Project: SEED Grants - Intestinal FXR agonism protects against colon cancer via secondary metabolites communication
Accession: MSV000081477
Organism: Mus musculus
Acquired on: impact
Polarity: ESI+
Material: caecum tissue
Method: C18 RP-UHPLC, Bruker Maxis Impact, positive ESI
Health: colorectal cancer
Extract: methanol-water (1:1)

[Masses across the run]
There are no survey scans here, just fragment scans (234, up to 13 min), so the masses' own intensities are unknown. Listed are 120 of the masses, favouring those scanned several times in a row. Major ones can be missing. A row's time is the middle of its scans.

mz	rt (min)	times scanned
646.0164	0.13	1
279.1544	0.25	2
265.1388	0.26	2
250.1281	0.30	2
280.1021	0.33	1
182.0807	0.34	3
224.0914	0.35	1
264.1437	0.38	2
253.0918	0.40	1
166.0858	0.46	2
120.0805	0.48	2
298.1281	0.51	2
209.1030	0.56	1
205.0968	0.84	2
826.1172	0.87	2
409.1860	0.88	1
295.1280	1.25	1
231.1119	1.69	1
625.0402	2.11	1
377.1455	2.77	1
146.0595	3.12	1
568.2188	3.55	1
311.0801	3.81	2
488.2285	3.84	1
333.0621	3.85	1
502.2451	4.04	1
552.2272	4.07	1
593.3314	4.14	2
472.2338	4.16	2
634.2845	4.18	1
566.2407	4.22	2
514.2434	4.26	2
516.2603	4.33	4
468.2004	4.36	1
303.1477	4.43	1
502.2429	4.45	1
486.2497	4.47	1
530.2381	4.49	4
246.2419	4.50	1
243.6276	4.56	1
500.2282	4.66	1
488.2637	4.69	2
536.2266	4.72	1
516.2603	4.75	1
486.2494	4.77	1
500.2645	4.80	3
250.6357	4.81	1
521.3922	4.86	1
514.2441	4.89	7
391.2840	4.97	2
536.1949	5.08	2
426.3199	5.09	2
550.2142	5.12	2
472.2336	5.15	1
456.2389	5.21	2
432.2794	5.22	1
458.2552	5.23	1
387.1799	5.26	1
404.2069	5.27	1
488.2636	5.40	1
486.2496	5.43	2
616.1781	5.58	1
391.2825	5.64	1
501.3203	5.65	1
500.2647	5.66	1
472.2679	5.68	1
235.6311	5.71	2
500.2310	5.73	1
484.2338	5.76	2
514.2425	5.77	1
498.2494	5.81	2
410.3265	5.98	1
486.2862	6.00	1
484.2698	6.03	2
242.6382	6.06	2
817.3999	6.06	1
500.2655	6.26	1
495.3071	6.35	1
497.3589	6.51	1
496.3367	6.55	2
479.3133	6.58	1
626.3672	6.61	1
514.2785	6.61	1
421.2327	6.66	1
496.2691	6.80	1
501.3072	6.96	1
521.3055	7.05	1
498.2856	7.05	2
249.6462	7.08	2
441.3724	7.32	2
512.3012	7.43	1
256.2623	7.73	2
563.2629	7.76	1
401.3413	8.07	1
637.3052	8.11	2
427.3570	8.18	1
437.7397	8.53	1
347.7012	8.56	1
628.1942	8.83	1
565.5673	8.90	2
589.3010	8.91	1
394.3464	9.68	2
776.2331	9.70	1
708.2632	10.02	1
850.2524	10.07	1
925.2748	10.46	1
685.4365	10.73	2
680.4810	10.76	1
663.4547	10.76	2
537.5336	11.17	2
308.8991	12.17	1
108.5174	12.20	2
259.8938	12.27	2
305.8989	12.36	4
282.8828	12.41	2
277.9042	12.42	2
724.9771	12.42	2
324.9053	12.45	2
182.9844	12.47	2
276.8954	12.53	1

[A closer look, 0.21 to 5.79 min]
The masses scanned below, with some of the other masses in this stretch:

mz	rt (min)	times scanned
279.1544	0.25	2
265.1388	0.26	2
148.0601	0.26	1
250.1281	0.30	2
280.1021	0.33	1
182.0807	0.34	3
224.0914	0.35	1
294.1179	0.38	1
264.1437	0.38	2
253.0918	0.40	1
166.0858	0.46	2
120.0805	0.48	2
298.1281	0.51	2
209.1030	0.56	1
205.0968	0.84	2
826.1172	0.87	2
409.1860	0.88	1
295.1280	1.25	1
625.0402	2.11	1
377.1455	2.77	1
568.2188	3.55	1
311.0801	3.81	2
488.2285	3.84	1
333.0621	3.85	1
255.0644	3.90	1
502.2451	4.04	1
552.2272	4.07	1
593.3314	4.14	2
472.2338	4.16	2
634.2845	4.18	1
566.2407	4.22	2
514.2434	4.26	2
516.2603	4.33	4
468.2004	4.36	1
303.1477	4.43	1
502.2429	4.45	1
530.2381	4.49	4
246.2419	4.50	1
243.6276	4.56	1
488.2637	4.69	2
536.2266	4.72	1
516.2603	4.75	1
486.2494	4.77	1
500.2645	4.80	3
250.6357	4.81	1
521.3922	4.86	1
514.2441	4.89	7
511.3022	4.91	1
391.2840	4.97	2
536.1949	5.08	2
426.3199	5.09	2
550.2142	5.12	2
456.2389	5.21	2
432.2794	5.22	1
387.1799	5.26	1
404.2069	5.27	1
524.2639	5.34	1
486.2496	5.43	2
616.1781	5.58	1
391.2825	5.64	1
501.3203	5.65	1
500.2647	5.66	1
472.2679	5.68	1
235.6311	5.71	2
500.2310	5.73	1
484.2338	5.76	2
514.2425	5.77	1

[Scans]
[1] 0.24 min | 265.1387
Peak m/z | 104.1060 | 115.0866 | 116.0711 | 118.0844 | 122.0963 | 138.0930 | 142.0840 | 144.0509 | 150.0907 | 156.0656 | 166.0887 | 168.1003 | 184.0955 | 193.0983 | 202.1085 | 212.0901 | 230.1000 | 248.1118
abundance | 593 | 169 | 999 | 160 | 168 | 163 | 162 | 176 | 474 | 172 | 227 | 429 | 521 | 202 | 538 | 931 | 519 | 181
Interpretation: Tentative composition C10H21N2O6+.

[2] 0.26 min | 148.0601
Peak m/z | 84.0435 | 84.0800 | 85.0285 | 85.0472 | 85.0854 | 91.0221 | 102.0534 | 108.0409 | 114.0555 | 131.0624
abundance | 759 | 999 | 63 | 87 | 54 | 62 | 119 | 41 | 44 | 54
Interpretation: [M+H]+ of C5H9NO4: glutamic acid, NC(CCC(=O)O)C(=O)O.

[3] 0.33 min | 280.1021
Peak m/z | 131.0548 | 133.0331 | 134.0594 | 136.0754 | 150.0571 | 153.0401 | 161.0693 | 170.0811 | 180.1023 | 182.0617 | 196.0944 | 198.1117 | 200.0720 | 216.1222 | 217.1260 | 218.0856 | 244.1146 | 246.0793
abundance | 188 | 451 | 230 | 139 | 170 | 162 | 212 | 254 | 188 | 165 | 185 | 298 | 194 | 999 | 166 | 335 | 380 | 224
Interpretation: Composition C10H18NO8+; not identified further. A better scan would help confirm this.

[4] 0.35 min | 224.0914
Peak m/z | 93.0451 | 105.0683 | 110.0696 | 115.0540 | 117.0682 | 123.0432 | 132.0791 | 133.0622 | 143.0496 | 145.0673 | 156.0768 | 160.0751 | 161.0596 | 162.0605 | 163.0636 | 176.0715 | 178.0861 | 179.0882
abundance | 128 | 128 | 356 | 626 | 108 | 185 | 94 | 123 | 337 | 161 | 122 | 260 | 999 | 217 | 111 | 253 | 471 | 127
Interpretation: C11H14NO4+; most likely C11H13NO4 as [M+H]+. No structure assigned. A better scan would help confirm this.
Fragment ions: 115.0540 C9H7+ (loss of C2H7NO4); 123.0432 C7H7O2+ (loss of C4H7NO2); 143.0496 C10H7O+; 160.0751 C10H10NO+ (loss of CH2O2 + H2O); 161.0596 C10H9O2+ (loss of CH5NO2); 178.0861 C10H12NO2+ (loss of CH2O2)

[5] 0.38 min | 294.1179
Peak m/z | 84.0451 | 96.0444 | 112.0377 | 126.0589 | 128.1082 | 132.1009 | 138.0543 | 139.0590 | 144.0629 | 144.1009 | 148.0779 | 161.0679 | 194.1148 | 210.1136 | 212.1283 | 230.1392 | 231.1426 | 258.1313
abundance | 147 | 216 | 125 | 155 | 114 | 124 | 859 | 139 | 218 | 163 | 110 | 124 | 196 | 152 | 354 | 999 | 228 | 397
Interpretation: Composition C11H20NO8+; not identified further. A better scan would help confirm this.

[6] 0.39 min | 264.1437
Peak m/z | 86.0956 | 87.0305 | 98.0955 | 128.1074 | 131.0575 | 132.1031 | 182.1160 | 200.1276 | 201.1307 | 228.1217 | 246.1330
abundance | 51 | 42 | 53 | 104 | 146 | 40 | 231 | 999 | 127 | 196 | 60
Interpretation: Tentative composition C11H22NO6+. A better scan would help confirm this.
Fragment ions: 86.0956 C5H12N+ (loss of C6H10O6); 98.0955 C6H12N+ (loss of C5H10O6); 128.1074 C7H14NO+ (loss of C4H8O5); 200.1276 C10H18NO3+ (loss of CH2O2 + H2O); 228.1217 C11H18NO4+ (loss of 2 H2O); 246.1330 C11H20NO5+ (loss of H2O)

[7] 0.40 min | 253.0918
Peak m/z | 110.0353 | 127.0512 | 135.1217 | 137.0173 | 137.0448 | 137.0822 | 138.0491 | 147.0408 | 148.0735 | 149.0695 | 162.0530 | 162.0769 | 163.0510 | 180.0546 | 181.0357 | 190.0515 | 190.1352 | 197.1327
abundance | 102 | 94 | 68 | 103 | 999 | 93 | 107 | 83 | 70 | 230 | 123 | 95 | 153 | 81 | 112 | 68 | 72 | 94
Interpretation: Tentative composition C10H13N4O4+.
Fragment ions: 110.0353 C4H4N3O+ (loss of C6H9NO3); 137.0448 C5H5N4O+ (loss of C5H8O3); 137.0822 C6H9N4+ (loss of C4H4O4); 162.0530 C7H6N4O+•; 181.0357 C6H5N4O3+ (loss of C4H8O)
Ranked candidates for C10H12N4O4 [M+H]+: Deoxyinosine, O=c1[nH]cnc2c1ncn2C1CC(O)C(CO)O1: 0.28; O=c1[nH]cnc2c1ncn2C1OC(CO)CC1O: 0.05; not listed: 0.67

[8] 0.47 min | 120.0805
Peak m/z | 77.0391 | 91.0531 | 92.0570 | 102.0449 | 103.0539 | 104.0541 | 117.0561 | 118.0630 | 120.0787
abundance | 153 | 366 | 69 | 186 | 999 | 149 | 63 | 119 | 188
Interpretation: Composition C8H10N+; not identified further. A better scan would help confirm this.
Fragment ions: 77.0391 C6H5+ (loss of C2H5N); 91.0531 C7H7+ (loss of CH3N); 103.0539 C8H7+ (loss of NH3)

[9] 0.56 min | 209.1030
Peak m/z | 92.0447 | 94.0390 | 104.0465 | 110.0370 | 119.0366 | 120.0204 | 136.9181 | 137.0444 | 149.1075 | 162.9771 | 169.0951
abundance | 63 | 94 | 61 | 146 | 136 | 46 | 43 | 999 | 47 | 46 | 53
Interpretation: Composition C9H13N4O2+; not identified further. A better scan would help confirm this.

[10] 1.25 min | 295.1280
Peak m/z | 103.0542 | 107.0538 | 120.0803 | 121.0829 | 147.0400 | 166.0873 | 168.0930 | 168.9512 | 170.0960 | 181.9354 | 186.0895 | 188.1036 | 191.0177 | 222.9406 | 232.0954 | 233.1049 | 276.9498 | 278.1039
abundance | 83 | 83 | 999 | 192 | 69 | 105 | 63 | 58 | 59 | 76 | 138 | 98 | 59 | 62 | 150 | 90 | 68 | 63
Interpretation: [M+H]+ of C14H18N2O5; best candidate, uncertain: Glutamylphenylalanine, NC(CCC(=O)NC(Cc1ccccc1)C(=O)O)C(=O)O. Class: Carboxylic acids and derivatives.
Fragment ions: 103.0542 C8H7+ (loss of C6H12N2O5); 120.0803 C8H10N+ (loss of C6H9NO5); 147.0400 C4H7N2O4+ (loss of C10H12O); 170.0960 C12H12N+ (loss of C2H7NO5); 232.0954 C13H14NO3+ (loss of CH5NO2)
Ranked candidates for C14H18N2O5 [M+H]+: Glutamylphenylalanine, NC(CCC(=O)NC(Cc1ccccc1)C(=O)O)C(=O)O: 0.58; not listed: 0.42

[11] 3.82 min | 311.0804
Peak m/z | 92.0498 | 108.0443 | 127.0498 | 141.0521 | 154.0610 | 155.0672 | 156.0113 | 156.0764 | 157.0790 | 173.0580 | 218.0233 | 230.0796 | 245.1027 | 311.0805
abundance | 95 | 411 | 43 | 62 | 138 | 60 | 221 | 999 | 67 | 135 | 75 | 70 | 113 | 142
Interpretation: [M+H]+ of C12H14N4O4S, probably Sulfadimethoxine, COc1cc(NS(=O)(=O)c2ccc(N)cc2)nc(OC)n1. Class: Benzene and substituted derivatives.
Fragment ions: 92.0498 C6H6N+ (piece *c1ccc(N)cc1); 108.0443 C6H6NO+; 127.0498 C5H7N2O2+ (loss of C7H8N2O2S); 154.0610 C6H8N3O2+ (piece *Nc1cc(OC)nc(OC)n1); 156.0113 C6H6NO2S+ (piece *S(=O)(=O)c1ccc(N)cc1); 156.0764 C6H10N3O2+ (piece *Nc1cc(OC)nc(OC)n1); 173.0580 C9H7N3O+•; 218.0233 C6H8N3O4S+ (piece *S(=O)(=O)Nc1cc(OC)nc(OC)n1); 245.1027 C12H13N4O2+ (loss of H2O2S); 311.0805 C12H15N4O4S+ precursor
Ranked candidates for C12H14N4O4S [M+H]+: Sulfadimethoxine, COc1cc(NS(=O)(=O)c2ccc(N)cc2)nc(OC)n1: 0.78; sulphamoprine, COc1cc(OC)nc(NS(=O)(=O)c2ccc(N)cc2)n1: 0.09; Sulfadoxine, COc1ncnc(NS(=O)(=O)c2ccc(N)cc2)c1OC: 0.05; not listed: 0.08

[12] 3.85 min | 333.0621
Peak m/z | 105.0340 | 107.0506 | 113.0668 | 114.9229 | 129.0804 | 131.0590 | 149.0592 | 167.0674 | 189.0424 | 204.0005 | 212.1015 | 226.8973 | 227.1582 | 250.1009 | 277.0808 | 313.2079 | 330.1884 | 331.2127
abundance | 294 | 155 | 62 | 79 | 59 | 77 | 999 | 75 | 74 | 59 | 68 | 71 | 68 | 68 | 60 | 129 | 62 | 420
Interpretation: Appears at about the same time as scan 11, and the two masses fit one molecule, C12H14N4O4S, as [M+H]+ there and [M+Na]+ here. [M+Na]+ of C12H14N4O4S, probably Sulfadimethoxine, COc1cc(NS(=O)(=O)c2ccc(N)cc2)nc(OC)n1. Class: Benzene and substituted derivatives. This ion alone may not settle the call.
Fragment ions: 105.0340 C7H5O+; 149.0592 C9H9O2+ (loss of C3H5N4NaO2S)

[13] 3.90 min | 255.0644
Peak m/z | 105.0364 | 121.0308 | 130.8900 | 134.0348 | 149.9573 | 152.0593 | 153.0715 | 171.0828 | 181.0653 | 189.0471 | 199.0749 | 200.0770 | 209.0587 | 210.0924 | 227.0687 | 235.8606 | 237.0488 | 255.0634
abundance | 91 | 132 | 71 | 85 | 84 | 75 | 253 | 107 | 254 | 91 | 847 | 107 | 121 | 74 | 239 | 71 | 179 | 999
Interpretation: C15H11O4+; most likely C15H10O4 as [M+H]+. No structure assigned.

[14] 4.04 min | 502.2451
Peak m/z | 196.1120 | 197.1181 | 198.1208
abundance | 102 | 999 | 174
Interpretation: Tentative composition C27H36NO8+. A better scan would help confirm this.

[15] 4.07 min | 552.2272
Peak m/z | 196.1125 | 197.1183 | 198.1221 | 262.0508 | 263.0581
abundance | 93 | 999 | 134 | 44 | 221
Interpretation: Tentative composition C23H38NO14+. A better scan would help confirm this.

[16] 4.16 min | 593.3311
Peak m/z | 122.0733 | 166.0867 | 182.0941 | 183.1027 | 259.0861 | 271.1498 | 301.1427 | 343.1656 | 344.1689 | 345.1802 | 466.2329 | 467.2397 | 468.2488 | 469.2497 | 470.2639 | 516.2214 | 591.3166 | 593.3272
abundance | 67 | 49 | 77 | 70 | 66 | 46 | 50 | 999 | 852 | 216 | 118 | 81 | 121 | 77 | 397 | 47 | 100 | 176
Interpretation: C33H45N4O6+; most likely C33H44N4O6 as [M+H]+. No structure assigned. Class: Tetrapyrroles and derivatives.
Fragment ions: 166.0867 C9H12NO2+; 259.0861 C17H11N2O+; 301.1427 C18H21O4+; 343.1656 C19H23N2O4+; 344.1689 C14H24N4O6+•; 345.1802 C19H25N2O4+; 466.2329 C26H32N3O5+ (loss of C7H13NO); 468.2488 C26H34N3O5+ (loss of C7H11NO); 469.2497 C30H33N2O3+; 470.2639 C26H36N3O5+ (loss of C7H9NO); 593.3272 C33H45N4O6+ precursor
Ranked candidates for C33H44N4O6 [M+H]+: CCC1=C(C)C(=O)NC1CC1=NC(=Cc2[nH]c(CC3NC(=O)C(CC)C3C)c(C)c2CCC(=O)O)C(CCC(=O)O)=C1C (in silico): 0.12; CCC=C(C)C(Cc1[nH]c(C=C2N=C(CC3NC(=O)C(C)=C3CC)C(C)=C2CCC(=O)O)c(CCC(=O)O)c1C)NC=O: 0.04; not listed: 0.84

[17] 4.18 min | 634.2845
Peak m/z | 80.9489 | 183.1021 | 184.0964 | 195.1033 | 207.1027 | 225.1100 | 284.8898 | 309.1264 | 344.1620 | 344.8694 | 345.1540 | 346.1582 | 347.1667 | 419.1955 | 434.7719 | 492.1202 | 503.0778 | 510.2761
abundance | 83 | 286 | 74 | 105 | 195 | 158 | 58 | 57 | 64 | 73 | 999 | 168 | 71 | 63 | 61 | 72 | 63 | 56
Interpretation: Tentative composition C32H44NO12+.
Fragment ions: 183.1021 C10H15O3+; 184.0964 C9H14NO3+; 195.1033 C14H13N+•; 309.1264 C23H17O+; 345.1540 C16H25O8+

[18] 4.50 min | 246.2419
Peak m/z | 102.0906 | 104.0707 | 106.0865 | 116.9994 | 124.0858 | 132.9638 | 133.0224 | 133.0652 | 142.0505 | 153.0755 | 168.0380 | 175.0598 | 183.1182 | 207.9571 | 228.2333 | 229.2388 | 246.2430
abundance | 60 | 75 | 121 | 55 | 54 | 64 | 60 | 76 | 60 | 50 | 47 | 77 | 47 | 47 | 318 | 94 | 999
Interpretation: Tentative composition C14H32NO2+.

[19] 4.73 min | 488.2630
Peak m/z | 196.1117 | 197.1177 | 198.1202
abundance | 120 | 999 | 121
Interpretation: Tentative composition C27H38NO7+. A better scan would help confirm this.
Fragment ions: 196.1117 C14H14N+; 197.1177 C11H17O3+

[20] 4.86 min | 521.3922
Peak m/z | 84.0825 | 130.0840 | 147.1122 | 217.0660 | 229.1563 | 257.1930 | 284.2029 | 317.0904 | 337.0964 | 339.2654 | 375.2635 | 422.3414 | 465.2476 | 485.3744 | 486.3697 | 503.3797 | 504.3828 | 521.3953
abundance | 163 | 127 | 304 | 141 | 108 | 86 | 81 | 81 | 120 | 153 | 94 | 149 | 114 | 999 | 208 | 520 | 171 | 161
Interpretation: C30H53N2O5+; most likely C30H52N2O5 as [M+H]+. No structure assigned.

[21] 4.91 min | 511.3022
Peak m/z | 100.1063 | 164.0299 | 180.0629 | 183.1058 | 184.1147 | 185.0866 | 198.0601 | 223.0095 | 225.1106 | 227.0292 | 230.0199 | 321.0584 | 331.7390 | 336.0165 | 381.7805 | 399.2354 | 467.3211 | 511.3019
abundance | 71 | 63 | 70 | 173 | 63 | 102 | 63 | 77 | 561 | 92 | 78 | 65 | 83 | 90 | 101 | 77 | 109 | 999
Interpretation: Tentative composition C29H44NaO6+. A better scan would help confirm this.

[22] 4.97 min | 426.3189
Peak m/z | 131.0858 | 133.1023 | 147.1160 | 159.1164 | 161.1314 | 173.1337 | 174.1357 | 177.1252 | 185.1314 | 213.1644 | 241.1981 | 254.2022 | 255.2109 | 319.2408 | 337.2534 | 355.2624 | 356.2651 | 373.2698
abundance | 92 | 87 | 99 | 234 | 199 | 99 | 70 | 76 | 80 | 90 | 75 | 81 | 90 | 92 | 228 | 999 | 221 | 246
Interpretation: C24H44NO5+; most likely C24H40O5 as [M+NH4]+. No structure assigned. Class: Steroids and steroid derivatives. A better scan would help confirm this.
Fragment ions: 131.0858 C10H11+; 147.1160 C11H15+; 159.1164 C12H15+; 161.1314 C12H17+; 185.1314 C14H17+; 213.1644 C16H21+; 337.2534 C24H33O+; 355.2624 C24H35O2+
Ranked candidates for C24H40O5 [M+NH4]+: Muricholic acid, CC(CCC(=O)O)C1CCC2C3C(O)C(O)C4CC(O)CCC4(C)C3CCC12C: 0.25; 1beta,3alpha,7alpha-Trihydroxy-5beta-cholan-24-oic Acid, CC(CCC(=O)O)C1CCC2C3C(O)CC4CC(O)CC(O)C4(C)C3CCC12C: 0.11; 1,3,12-Trihydroxycholan-24-oic acid, CC(CCC(=O)O)C1CCC2C3CCC4CC(O)CC(O)C4(C)C3CC(O)C12C: 0.07; cholic acid, CC(CCC(=O)O)C1CCC2C3C(O)CC4CC(O)CCC4(C)C3CC(O)C12C: 0.06; avicholic acid, CC(CCC(=O)O)C1C(O)CC2C3C(O)CC4CC(O)CCC4(C)C3CCC21C: 0.04; not listed: 0.47

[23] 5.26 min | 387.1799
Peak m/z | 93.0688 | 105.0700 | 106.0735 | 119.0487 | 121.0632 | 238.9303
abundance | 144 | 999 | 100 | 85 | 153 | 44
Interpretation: C22H27O6+; most likely C22H26O6 as [M+H]+. No structure assigned. A better scan would help confirm this.
Fragment ions: 93.0688 C7H9+; 105.0700 C8H9+; 119.0487 C8H7O+
Ranked candidates for C22H26O6 [M+H]+: Cc1ccc(C2OC3COC(c4ccc(C)cc4)OC3C(C(O)CO)O2)cc1: 0.33; Cc1ccc(C2OCC(C(O)C(O)C3COC(c4ccc(C)cc4)O3)O2)cc1: 0.10; Cc1ccc(C2OC3COC(c4ccccc4C)OC3C(C(O)CO)O2)cc1: 0.05; Cc1cccc(C2OC3COC(c4cccc(C)c4)OC3C(C(O)CO)O2)c1: 0.04; Cc1ccccc1C1OC2COC(c3ccccc3C)OC2C(C(O)CO)O1: 0.03; not listed: 0.45

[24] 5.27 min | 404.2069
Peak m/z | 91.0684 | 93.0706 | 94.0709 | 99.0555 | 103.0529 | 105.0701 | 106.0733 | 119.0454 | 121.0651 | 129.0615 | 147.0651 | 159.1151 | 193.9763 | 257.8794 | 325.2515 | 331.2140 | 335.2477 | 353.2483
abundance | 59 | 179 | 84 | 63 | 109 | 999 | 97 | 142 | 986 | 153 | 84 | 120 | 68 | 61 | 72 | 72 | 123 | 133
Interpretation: Comes out with scan 23, and together they fit one molecule, C22H26O6, as [M+H]+ there and [M+NH4]+ here. Without that clue: Tentative composition C23H26N5O2+.
Fragment ions: 93.0706 C7H9+; 99.0555 C4H7N2O+; 105.0701 C8H9+; 121.0651 C8H9O+

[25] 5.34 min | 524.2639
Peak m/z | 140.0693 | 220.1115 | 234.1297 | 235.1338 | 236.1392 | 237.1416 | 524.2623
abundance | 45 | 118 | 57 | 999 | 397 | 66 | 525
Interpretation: Tentative composition C30H38NO7+. A better scan would help confirm this.

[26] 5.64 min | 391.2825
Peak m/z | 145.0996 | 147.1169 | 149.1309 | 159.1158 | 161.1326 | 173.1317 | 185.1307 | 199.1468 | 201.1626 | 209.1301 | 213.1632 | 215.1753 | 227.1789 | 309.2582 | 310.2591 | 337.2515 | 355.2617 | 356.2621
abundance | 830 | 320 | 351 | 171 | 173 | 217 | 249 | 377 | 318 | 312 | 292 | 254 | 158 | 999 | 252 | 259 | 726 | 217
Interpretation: [M+H]+ of C24H38O4; best candidate, uncertain: 12-Ketolithocholic acid, CC(CCC(=O)O)C1CCC2C3CCC4CC(O)CCC4(C)C3CC(=O)C12C.

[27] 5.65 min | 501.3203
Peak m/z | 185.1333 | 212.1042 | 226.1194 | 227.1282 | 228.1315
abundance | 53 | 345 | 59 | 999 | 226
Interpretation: C30H45O6+; most likely C30H44O6 as [M+H]+. No structure assigned. A better scan would help confirm this.
Fragment ions: 212.1042 C11H16O4+•; 227.1282 C12H19O4+

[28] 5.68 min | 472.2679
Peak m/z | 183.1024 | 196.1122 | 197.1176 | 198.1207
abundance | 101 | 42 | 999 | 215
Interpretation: Tentative composition C27H38NO6+. A better scan would help confirm this.
Fragment ions: 196.1122 C14H14N+; 197.1176 C11H17O3+
Ranked candidates for C27H34O6 [M+NH4]+: C=C1CCC2C(C)(CO)C(O)CCC2(C)C1CC=C1C(=O)OCC1OC(=O)c1ccccc1: 0.17; not listed: 0.83

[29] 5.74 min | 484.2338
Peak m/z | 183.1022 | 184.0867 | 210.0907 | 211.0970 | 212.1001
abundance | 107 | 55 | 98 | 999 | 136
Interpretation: Tentatively CN(C(=O)Oc1cccc(-c2ccc(N3CCOCC3)cc2)c1)C1(c2ccnc(C#N)n2)CCCC1 or a related isomer (C28H29N5O3, [M+H]+).
Fragment ions: 183.1022 C10H15O3+; 184.0867 C11H10N3+; 210.0907 C14H12NO+; 211.0970 C12H11N4+

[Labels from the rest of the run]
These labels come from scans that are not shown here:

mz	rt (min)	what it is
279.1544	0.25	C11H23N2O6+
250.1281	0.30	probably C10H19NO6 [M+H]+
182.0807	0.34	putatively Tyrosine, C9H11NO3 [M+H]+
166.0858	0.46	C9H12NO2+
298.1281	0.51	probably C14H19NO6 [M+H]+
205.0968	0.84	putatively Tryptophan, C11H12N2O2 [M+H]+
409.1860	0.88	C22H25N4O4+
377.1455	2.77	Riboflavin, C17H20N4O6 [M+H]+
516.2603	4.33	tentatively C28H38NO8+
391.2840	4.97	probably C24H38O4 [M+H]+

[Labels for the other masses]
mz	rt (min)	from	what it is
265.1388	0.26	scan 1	tentatively C10H21N2O6+
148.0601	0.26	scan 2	likely glutamic acid, C5H9NO4 [M+H]+
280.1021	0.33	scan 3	probably C10H18NO8+
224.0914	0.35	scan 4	probably C11H13NO4 [M+H]+
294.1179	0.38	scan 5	probably C11H20NO8+
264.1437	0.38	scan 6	tentatively C11H22NO6+
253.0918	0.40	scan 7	tentatively C10H13N4O4+
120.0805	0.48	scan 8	probably C8H10N+
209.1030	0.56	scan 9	probably C9H13N4O2+
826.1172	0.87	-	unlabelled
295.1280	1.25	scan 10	tentatively Glutamylphenylalanine, C14H18N2O5 [M+H]+
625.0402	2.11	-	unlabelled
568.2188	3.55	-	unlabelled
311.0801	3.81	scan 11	likely Sulfadimethoxine, C12H14N4O4S [M+H]+, often an added standard
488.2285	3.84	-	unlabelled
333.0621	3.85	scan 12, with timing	probably [M+Na]+ of the molecule that gives 311.0801 (likely Sulfadimethoxine), often an added standard
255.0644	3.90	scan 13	probably C15H10O4 [M+H]+
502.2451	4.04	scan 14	tentatively C27H36NO8+
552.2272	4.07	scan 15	tentatively C23H38NO14+
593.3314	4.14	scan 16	probably C33H44N4O6 [M+H]+
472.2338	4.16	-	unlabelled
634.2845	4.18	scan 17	tentatively C32H44NO12+
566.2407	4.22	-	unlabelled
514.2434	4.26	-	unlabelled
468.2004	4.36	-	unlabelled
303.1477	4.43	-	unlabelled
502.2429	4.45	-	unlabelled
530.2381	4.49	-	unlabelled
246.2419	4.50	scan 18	tentatively C14H32NO2+
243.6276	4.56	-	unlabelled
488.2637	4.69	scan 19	tentatively C27H38NO7+
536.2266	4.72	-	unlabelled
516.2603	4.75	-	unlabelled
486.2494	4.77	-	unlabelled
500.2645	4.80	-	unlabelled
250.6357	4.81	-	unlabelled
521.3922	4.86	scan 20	probably C30H52N2O5 [M+H]+
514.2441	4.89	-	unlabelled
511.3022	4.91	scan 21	tentatively C29H44NaO6+
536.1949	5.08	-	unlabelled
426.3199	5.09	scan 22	probably C24H40O5 [M+NH4]+
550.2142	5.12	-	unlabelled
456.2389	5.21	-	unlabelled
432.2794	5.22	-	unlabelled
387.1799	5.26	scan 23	probably C22H26O6 [M+H]+
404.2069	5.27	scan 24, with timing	tentatively C23H26N5O2+, though it may just be [M+NH4]+ of the molecule that gives 387.1799 (C22H26O6)
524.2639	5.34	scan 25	tentatively C30H38NO7+
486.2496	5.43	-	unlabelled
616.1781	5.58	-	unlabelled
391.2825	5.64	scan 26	tentatively 12-Ketolithocholic acid, C24H38O4 [M+H]+
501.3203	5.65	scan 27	probably C30H44O6 [M+H]+
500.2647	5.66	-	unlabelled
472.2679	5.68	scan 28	tentatively C27H38NO6+
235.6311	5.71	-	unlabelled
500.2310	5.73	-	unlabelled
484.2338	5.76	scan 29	tentatively CN(C(=O)Oc1cccc(-c2ccc(N3CCOCC3)cc2)c1)C1(c2ccnc(C#N)n2)CCCC1 or an isomer, C28H29N5O3 [M+H]+
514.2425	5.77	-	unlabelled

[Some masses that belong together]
- At 3.81 min, 2 masses probably come from one molecule, likely Sulfadimethoxine (C12H14N4O4S), often an added standard: 311.0801 [M+H]+ and 333.0621 [M+Na]+.